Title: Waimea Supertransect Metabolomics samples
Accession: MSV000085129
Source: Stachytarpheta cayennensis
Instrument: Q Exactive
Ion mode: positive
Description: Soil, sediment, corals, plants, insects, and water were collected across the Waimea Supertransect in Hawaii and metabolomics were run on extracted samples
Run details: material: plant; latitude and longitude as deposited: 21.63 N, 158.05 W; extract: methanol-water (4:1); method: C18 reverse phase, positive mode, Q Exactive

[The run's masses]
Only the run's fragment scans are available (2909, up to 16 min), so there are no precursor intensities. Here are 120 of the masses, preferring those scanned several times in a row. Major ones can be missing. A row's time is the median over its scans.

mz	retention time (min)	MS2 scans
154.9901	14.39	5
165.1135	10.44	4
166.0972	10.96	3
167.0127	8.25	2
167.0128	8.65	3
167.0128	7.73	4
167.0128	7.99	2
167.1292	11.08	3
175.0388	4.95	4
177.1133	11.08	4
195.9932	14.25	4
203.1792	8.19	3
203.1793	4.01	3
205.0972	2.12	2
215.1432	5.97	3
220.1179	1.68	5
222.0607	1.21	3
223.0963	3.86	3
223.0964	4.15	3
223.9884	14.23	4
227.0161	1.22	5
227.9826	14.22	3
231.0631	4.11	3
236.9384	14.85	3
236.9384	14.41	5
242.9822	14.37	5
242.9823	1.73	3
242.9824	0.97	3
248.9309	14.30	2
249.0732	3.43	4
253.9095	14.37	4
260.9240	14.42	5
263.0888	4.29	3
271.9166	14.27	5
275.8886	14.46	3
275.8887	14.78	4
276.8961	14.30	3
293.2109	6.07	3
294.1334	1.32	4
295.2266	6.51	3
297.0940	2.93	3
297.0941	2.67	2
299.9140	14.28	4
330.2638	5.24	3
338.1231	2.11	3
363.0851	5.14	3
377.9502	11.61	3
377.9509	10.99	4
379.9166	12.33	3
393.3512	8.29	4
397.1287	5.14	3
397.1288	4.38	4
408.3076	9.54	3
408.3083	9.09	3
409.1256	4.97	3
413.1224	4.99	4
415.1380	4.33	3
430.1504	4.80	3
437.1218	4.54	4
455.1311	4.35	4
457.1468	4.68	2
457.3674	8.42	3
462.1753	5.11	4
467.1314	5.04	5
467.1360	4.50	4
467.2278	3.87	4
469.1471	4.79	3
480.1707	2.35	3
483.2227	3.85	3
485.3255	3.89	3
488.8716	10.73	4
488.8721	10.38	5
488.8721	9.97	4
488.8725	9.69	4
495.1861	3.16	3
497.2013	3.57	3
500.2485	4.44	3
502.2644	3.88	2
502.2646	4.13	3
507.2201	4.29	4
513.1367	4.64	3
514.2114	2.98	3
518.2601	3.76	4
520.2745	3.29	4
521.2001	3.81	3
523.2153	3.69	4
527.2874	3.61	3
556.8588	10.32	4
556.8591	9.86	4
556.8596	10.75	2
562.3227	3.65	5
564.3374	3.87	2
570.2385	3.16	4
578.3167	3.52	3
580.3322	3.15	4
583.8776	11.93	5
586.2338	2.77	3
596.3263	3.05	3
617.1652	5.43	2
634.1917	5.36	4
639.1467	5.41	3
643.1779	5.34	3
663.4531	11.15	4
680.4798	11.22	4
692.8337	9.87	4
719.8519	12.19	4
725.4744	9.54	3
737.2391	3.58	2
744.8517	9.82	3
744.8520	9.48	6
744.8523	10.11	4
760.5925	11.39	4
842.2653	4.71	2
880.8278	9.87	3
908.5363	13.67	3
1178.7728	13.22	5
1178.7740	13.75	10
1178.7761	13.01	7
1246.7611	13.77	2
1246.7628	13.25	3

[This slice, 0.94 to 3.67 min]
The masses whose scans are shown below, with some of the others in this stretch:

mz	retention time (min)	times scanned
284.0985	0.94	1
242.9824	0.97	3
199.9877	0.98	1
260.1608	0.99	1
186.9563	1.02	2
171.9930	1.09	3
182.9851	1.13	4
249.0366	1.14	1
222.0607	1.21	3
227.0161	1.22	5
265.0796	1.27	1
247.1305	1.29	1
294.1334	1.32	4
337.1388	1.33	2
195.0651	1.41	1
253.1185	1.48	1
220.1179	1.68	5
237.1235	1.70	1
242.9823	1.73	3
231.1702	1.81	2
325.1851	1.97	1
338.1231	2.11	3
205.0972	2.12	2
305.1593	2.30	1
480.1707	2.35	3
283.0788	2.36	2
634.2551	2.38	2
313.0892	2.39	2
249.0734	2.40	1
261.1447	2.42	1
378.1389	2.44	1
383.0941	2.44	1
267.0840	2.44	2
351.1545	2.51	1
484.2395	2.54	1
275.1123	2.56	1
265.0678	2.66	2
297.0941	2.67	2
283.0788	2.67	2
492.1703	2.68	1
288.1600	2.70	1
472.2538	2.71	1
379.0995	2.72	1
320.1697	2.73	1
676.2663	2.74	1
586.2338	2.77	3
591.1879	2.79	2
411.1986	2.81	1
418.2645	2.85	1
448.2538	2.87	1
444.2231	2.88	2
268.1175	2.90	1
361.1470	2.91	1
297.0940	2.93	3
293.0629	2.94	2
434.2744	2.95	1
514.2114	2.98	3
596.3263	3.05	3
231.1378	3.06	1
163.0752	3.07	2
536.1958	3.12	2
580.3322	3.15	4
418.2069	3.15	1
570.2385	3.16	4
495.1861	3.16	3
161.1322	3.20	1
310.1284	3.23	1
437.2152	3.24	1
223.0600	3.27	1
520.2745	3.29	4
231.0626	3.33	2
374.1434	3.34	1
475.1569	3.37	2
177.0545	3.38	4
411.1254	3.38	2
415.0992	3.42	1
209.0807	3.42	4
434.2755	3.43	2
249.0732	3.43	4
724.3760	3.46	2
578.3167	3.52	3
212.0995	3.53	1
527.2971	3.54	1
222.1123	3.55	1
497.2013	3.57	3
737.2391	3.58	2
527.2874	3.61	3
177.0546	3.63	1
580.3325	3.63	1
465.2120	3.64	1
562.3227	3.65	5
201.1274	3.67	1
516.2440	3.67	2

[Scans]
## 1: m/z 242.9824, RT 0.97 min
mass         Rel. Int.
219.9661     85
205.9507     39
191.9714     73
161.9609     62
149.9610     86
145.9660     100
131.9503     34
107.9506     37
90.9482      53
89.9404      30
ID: Reads as inorganic or metal-containing ion. Confidence 0.80.

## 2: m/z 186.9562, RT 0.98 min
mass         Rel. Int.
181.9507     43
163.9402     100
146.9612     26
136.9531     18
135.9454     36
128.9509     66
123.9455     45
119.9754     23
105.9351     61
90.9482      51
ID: Reads as inorganic or metal-containing ion. Confidence 0.80.

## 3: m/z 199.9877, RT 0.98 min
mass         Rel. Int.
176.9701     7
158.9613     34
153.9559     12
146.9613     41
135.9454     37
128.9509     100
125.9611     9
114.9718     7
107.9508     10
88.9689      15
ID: Reads as inorganic or metal-containing ion. Confidence 0.80.

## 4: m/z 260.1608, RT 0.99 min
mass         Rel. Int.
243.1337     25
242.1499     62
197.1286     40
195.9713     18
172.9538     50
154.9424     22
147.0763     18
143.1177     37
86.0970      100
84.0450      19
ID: C11H22N3O4+; most likely C11H21N3O4 as [M+H]+. No structure assigned. Confidence 0.93. Likely class: Carboxylic acids and derivatives.
Possible structures for C11H21N3O4 [M+H]+ (probability): Gln-Ile, CCC(C)C(NC(=O)C(N)CCC(N)=O)C(=O)O 0.10 | Gln-Leu, CC(C)CC(NC(=O)C(N)CCC(N)=O)C(=O)O 0.06 | none of these 0.84

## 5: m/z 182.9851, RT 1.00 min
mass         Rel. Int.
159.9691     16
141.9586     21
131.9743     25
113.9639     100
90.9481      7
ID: Reads as inorganic or metal-containing ion. Confidence 0.80.

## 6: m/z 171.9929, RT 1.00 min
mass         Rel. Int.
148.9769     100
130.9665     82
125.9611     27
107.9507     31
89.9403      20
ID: Reads as inorganic or metal-containing ion. Confidence 0.80.

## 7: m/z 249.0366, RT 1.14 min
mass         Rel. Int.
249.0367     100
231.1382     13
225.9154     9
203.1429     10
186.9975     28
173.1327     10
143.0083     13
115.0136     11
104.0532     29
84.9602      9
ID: Formula: undetermined. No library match.

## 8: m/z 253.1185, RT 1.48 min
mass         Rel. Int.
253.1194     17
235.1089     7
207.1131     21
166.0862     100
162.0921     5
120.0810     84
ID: Level 3: C12H16N2O4 | [M+H]+ | Ser-phe or isomer | NC(CO)C(=O)NC(Cc1ccccc1)C(=O)O

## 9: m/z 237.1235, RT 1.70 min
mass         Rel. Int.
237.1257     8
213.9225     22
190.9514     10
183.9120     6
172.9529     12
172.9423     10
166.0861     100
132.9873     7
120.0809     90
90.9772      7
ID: C12H17N2O3+; most likely C12H16N2O3 as [M+H]+. No structure assigned. Confidence 0.93.
Possible structures for C12H16N2O3 [M+H]+ (probability): Ala-phe, CC(N)C(=O)NC(Cc1ccccc1)C(=O)O 0.32 | beta-Ala-Phe, NCCC(=O)NC(Cc1ccccc1)C(=O)O 0.04 | none of these 0.64

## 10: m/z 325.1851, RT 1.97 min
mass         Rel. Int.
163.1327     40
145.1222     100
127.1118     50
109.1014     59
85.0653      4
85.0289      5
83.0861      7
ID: C14H29O8+; most likely C14H28O8 as [M+H]+. No structure assigned. Confidence 0.96. Likely class: Fatty Acyls.

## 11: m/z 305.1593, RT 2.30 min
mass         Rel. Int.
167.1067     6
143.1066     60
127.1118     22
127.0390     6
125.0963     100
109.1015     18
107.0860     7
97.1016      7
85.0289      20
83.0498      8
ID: Ion formula C14H25O7+; adduct and structure open. Confidence 1.00.

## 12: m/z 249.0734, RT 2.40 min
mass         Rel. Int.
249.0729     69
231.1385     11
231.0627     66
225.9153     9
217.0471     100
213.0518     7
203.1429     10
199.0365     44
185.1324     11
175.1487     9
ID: C11H14NaO5+; most likely C11H14O5 as [M+Na]+. No structure assigned. Confidence 0.92. Likely class: Prenol lipids. Another ion of the same compound would help confirm this.

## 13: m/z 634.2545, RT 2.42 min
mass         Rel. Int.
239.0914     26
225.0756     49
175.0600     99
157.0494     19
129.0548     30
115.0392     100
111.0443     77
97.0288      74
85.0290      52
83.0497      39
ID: C24H44NO18+; most likely C24H40O18 as [M+NH4]+. No structure assigned. Confidence 0.99. Likely class: Organooxygen compounds.

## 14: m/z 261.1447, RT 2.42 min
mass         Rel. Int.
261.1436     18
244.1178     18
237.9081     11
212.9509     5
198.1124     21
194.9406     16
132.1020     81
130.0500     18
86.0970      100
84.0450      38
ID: Neutral formula C11H20N2O5 ([M+H]+); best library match gamma-Glutamylleucine, SMILES CC(C)CC(N=C(O)CCC(N)C(=O)O)C(=O)O. No standard was run, so an isomer is possible. (Organic acids and derivatives / Carboxylic acids and derivatives)

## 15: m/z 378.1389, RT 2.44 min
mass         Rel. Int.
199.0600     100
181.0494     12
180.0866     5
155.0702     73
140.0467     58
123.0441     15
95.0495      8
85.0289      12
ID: [M+NH4]+ of C15H20O10: Glucosyringic acid, COc1cc(C(=O)O)cc(OC)c1OC1OC(CO)C(O)C(O)C1O, or an isomer much like it. Confidence 0.94. Likely class: Tannins.
Possible structures for C15H20O10 [M+NH4]+ (probability): Glucosyringic acid, COc1cc(C(=O)O)cc(OC)c1OC1OC(CO)C(O)C(O)C1O 0.40 | Benzoic acid + 1O, 2MeO, O-Hex, COc1cc(C(=O)OC2OC(CO)C(O)C(O)C2O)cc(OC)c1O 0.12 | none of these 0.48

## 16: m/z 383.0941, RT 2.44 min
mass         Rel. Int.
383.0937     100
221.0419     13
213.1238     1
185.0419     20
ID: Appears at about the same time as scan 15, and together they fit one molecule, C15H20O10, as [M+NH4]+ there and [M+Na]+ here. The ion is then C15H20NaO10+.
Possible structures for C15H20O10 [M+Na]+ (probability): Glucosyringic acid, COc1cc(C(=O)O)cc(OC)c1OC1OC(CO)C(O)C(O)C1O 0.14 | Benzoic acid + 1O, 2MeO, O-Hex, COc1cc(C(=O)OC2OC(CO)C(O)C(O)C2O)cc(OC)c1O 0.08 | COc1cc(C(=O)OC2OC(CO)C(O)C(O)C2O)cc(O)c1OC 0.03 | none of these 0.75

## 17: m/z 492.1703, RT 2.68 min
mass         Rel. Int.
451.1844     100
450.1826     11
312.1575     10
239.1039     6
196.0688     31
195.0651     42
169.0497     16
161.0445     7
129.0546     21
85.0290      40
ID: Ion formula C20H30NO13+; adduct and structure open. A better scan would help confirm this.

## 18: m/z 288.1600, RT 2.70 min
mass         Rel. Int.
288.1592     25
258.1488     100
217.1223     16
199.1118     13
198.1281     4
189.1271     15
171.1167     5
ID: Ion formula C17H22NO3+; adduct and structure open. Confidence 0.92.

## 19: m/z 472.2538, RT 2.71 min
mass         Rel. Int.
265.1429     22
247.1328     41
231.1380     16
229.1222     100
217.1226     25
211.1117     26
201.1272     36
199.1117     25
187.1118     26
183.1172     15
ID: C23H38NO9+; most likely C23H34O9 as [M+NH4]+. No structure assigned. Confidence 0.98. Likely class: Prenol lipids.

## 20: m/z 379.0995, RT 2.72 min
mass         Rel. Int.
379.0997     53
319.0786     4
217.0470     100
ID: C16H20NaO9+; most likely C16H20O9 as [M+Na]+. No structure assigned. Confidence 0.97.
Possible structures for C16H20O9 [M+Na]+ (probability): Gentiopicroside, C=CC1C2=CCOC(=O)C2=COC1OC1OC(CO)C(O)C(O)C1O 0.13 | CCC(=O)c1ccc(O)c(C(=O)OCC2OC(O)C(O)C(O)C2O)c1 0.03 | HY-N2723, COc1cc(C=CC(=O)OCC2OC(O)C(O)C(O)C2O)ccc1O 0.03 | none of these 0.81

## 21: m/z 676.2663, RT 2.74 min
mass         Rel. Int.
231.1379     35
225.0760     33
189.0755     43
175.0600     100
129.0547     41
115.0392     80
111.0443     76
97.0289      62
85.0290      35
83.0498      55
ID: Tentative composition C26H46NO19+. Confidence 0.82. Likely class: Organooxygen compounds.

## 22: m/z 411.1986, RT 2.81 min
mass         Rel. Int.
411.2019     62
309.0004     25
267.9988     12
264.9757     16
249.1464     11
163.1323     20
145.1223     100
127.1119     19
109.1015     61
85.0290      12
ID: Mass differences fit C6H10O5 to 249.1464. Peaks explained: 249.1464 C13H22NaO3+, 163.1323 C8H19O3+, 145.1223 C8H17O2+, 127.1119 C8H15O+, 109.1015 C8H13+, 85.0290 C4H5O2+. Tentative composition C19H32NaO8+. Confidence 0.56.

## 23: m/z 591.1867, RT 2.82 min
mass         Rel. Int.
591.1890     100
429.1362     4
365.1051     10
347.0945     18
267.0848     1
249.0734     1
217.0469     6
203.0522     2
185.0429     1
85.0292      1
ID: Assigned product ions: 365.1051 C12H22NaO11+, 347.0945 C12H20NaO10+, 217.0469 C10H10NaO4+. C23H36NaO16+; most likely C23H36O16 as [M+Na]+. No structure assigned. Confidence 0.97.

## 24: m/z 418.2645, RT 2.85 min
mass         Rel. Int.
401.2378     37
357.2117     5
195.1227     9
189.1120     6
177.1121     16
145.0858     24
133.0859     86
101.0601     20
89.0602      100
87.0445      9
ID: Fragment formulas: 133.0859 C6H13O3+, 89.0602 C4H9O2+. C17H40NO10+; most likely C17H36O10 as [M+NH4]+. No structure assigned. Confidence 1.00. Likely class: Glycerolipids.
Possible structures for C17H36O10 [M+NH4]+ (probability): OCCOCCOCCOCCOCCOCC(O)COCCOCCO (in silico) 0.08 | OCCOCCOCCOCCOCC(O)COCCOCCOCCO (in silico) 0.07 | none of these 0.85

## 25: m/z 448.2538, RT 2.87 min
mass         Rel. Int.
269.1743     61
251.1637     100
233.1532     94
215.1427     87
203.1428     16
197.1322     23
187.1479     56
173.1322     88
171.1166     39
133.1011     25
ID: Assigned ions: 251.1637 C15H23O3+, 233.1532 C15H21O2+, 173.1322 C13H17+. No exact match. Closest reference: Atractyloside A, CC(C)(OC1OC(CO)C(O)C(O)C1O)C1CCC(O)(CO)C2CC(=O)C(C)(O)C2C1 ([M+NH4]+ 466.2647), shifted by -18.0106 (-H2O). Ion formula C21H38NO9+. The link is tentative.

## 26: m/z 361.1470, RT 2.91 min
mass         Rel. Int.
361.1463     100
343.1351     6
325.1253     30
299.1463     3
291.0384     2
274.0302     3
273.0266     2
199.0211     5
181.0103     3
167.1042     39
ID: Mass differences fit 2 H2O to 325.1253. Tentative composition C14H26NaO9+. Confidence 0.87.

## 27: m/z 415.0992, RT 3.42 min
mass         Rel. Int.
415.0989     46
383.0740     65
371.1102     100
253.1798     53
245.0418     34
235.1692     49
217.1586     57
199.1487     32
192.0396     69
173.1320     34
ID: Mass differences fit CH4O to 383.0740, CO2 to 371.1102. Assigned product ions: 383.0740 C18H16NaO8+, 371.1102 C18H20NaO7+, 245.0418 C11H10NaO5+, 199.1487 C15H19+, 173.1320 C13H17+. C19H20NaO9+; most likely C19H20O9 as [M+Na]+. No structure assigned. Confidence 0.89.

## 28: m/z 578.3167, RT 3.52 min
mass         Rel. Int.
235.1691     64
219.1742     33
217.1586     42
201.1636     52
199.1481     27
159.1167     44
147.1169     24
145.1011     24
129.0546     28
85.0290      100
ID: C27H48NO12+; most likely C27H44O12 as [M+NH4]+. No structure assigned. Confidence 0.99.

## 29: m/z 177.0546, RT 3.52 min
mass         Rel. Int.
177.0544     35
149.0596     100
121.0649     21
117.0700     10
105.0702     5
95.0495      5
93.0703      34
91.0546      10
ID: Ion formula C10H9O3+; adduct and structure open. Confidence 1.00. Likely class: Benzofurans.

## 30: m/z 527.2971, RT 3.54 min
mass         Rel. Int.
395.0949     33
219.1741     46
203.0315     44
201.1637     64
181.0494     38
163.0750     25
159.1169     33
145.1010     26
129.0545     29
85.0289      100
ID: Fragments with one fitting formula: 159.1169 C12H15+, 145.1010 C11H13+, 129.0545 C6H9O3+, 85.0289 C4H5O2+. Ranked ion formulas (unconfirmed): C24H48O10P+, score 0.51. Top candidate: [M+H]+ of C24H47O10P. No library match.

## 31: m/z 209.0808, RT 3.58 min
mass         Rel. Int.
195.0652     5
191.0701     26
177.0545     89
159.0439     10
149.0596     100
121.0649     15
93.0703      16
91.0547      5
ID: Assigned product ions: 191.0701 C11H11O3+, 177.0545 C10H9O3+, 159.0439 C10H7O2+, 149.0596 C9H9O2+, 121.0649 C8H9O+, 93.0703 C7H9+. Ion formula C11H13O4+; adduct and structure open. Confidence 1.00.

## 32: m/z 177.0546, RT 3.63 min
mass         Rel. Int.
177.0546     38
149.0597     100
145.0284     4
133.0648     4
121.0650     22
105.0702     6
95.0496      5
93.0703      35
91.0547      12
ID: Ion formula C10H9O3+; adduct and structure open. Confidence 1.00. Likely class: Benzofurans.

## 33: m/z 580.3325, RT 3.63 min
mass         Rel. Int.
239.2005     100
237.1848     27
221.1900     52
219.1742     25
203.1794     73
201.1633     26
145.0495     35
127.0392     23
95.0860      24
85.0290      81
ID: Assigned ions: 239.2005 C15H27O2+, 237.1848 C15H25O2+, 221.1900 C15H25O+, 203.1794 C15H23+, 145.0495 C6H9O4+, 85.0290 C4H5O2+. C27H50NO12+; most likely C27H46O12 as [M+NH4]+. No structure assigned. Confidence 0.94.

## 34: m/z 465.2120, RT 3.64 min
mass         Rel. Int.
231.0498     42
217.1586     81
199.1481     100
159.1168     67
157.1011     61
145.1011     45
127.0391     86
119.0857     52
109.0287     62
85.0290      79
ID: Ranked ion formulas (unconfirmed): C24H33O9+, score 0.87. Under C24H33O9+: assigned ions: 199.1481 C15H19+, 127.0391 C6H7O3+. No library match.

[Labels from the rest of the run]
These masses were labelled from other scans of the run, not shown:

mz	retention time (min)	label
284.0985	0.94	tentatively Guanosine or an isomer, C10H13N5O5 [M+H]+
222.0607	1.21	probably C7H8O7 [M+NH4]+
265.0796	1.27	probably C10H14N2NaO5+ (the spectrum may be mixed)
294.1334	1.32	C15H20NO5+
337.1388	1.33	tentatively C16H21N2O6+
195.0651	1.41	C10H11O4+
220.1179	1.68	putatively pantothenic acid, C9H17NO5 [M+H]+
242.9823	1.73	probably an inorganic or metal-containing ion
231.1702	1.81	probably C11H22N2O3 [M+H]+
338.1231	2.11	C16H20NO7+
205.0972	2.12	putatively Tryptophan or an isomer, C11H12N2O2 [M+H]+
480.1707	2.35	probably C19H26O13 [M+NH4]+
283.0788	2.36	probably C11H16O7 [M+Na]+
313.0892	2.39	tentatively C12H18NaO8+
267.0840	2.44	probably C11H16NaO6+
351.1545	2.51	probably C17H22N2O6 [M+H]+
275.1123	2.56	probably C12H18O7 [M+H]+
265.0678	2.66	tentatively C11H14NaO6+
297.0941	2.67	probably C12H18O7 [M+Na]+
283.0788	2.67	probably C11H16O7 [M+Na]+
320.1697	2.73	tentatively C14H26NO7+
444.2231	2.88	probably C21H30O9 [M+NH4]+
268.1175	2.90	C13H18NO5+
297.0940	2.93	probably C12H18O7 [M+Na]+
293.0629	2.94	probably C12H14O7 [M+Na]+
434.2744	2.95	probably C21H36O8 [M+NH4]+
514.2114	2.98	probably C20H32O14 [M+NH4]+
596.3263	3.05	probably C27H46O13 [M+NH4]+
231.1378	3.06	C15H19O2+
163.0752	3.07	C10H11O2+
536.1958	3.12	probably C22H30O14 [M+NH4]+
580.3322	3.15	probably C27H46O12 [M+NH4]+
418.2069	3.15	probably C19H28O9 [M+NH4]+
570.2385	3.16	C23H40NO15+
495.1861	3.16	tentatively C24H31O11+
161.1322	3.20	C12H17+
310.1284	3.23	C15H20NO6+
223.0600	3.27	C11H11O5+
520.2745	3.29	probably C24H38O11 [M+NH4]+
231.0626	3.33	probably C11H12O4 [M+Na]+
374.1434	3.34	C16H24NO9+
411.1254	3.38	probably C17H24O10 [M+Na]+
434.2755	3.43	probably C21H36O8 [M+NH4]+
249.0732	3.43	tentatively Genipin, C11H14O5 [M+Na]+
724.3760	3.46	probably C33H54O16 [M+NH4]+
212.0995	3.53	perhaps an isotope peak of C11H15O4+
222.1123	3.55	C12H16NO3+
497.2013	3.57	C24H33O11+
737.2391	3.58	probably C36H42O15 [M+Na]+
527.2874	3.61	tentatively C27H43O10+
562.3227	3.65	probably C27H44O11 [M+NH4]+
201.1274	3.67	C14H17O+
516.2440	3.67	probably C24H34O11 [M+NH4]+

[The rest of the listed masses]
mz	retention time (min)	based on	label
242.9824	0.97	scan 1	probably an inorganic or metal-containing ion
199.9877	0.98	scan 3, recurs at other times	probably an inorganic or metal-containing ion (perhaps background, or a peak's tail)
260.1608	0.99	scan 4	probably C11H21N3O4 [M+H]+
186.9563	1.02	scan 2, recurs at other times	probably an inorganic or metal-containing ion (perhaps background, or a peak's tail)
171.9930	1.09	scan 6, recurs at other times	probably an inorganic or metal-containing ion (perhaps background, or a peak's tail)
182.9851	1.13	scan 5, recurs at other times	probably an inorganic or metal-containing ion (perhaps background, or a peak's tail)
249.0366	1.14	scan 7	no label
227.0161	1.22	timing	probably [M+Na]+ of the molecule that gives 222.0607 (C7H8O7)
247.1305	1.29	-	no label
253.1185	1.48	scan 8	tentatively Ser-phe or an isomer, C12H16N2O4 [M+H]+
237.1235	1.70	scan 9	probably C12H16N2O3 [M+H]+
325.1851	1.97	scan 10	probably C14H28O8 [M+H]+
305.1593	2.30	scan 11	C14H25O7+
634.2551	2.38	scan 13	probably C24H40O18 [M+NH4]+
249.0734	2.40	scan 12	probably C11H14O5 [M+Na]+
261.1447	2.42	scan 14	putatively gamma-Glutamylleucine or an isomer, C11H20N2O5 [M+H]+
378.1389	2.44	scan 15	Glucosyringic acid or an isomer, C15H20O10 [M+NH4]+
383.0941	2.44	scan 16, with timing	probably [M+Na]+ of the molecule that gives 378.1389 (Glucosyringic acid or an isomer)
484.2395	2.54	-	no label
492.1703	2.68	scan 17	probably C20H30NO13+
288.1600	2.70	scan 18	C17H22NO3+
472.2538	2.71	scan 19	probably C23H34O9 [M+NH4]+
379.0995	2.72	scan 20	probably C16H20O9 [M+Na]+
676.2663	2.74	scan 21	tentatively C26H46NO19+
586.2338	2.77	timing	probably [M+NH4]+ of the molecule that gives 591.1879 (C23H36O16)
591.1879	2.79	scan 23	probably C23H36O16 [M+Na]+
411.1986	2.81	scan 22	tentatively C19H32NaO8+
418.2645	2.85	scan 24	probably C17H36O10 [M+NH4]+
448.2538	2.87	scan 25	C21H38NO9+
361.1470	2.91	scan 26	tentatively C14H26NaO9+
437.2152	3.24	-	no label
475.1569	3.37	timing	probably [2M+Na]+ of the molecule that gives 249.0732 (tentatively Genipin)
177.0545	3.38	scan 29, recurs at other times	C10H9O3+ (perhaps background, or a peak's tail)
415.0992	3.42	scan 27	probably C19H20O9 [M+Na]+
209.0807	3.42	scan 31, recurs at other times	C11H13O4+ (perhaps background, or a peak's tail)
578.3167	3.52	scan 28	probably C27H44O12 [M+NH4]+
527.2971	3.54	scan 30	no label
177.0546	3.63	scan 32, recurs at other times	C10H9O3+ (perhaps background, or a peak's tail)
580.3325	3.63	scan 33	probably C27H46O12 [M+NH4]+
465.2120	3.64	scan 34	no label

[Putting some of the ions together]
- At 1.21 min, 2 masses probably come from one molecule, C7H8O7: 222.0607 [M+NH4]+ and 227.0161 [M+Na]+.
- At 2.44 min, 2 masses probably come from one molecule, Glucosyringic acid or an isomer (C15H20O10): 378.1389 [M+NH4]+ and 383.0941 [M+Na]+.
- At 2.79 min, 2 masses probably come from one molecule, C23H36O16: 591.1879 [M+Na]+ and 586.2338 [M+NH4]+.
- At 3.43 min, 2 masses probably come from one molecule, tentatively Genipin (C11H14O5): 249.0732 [M+Na]+ and 475.1569 [2M+Na]+.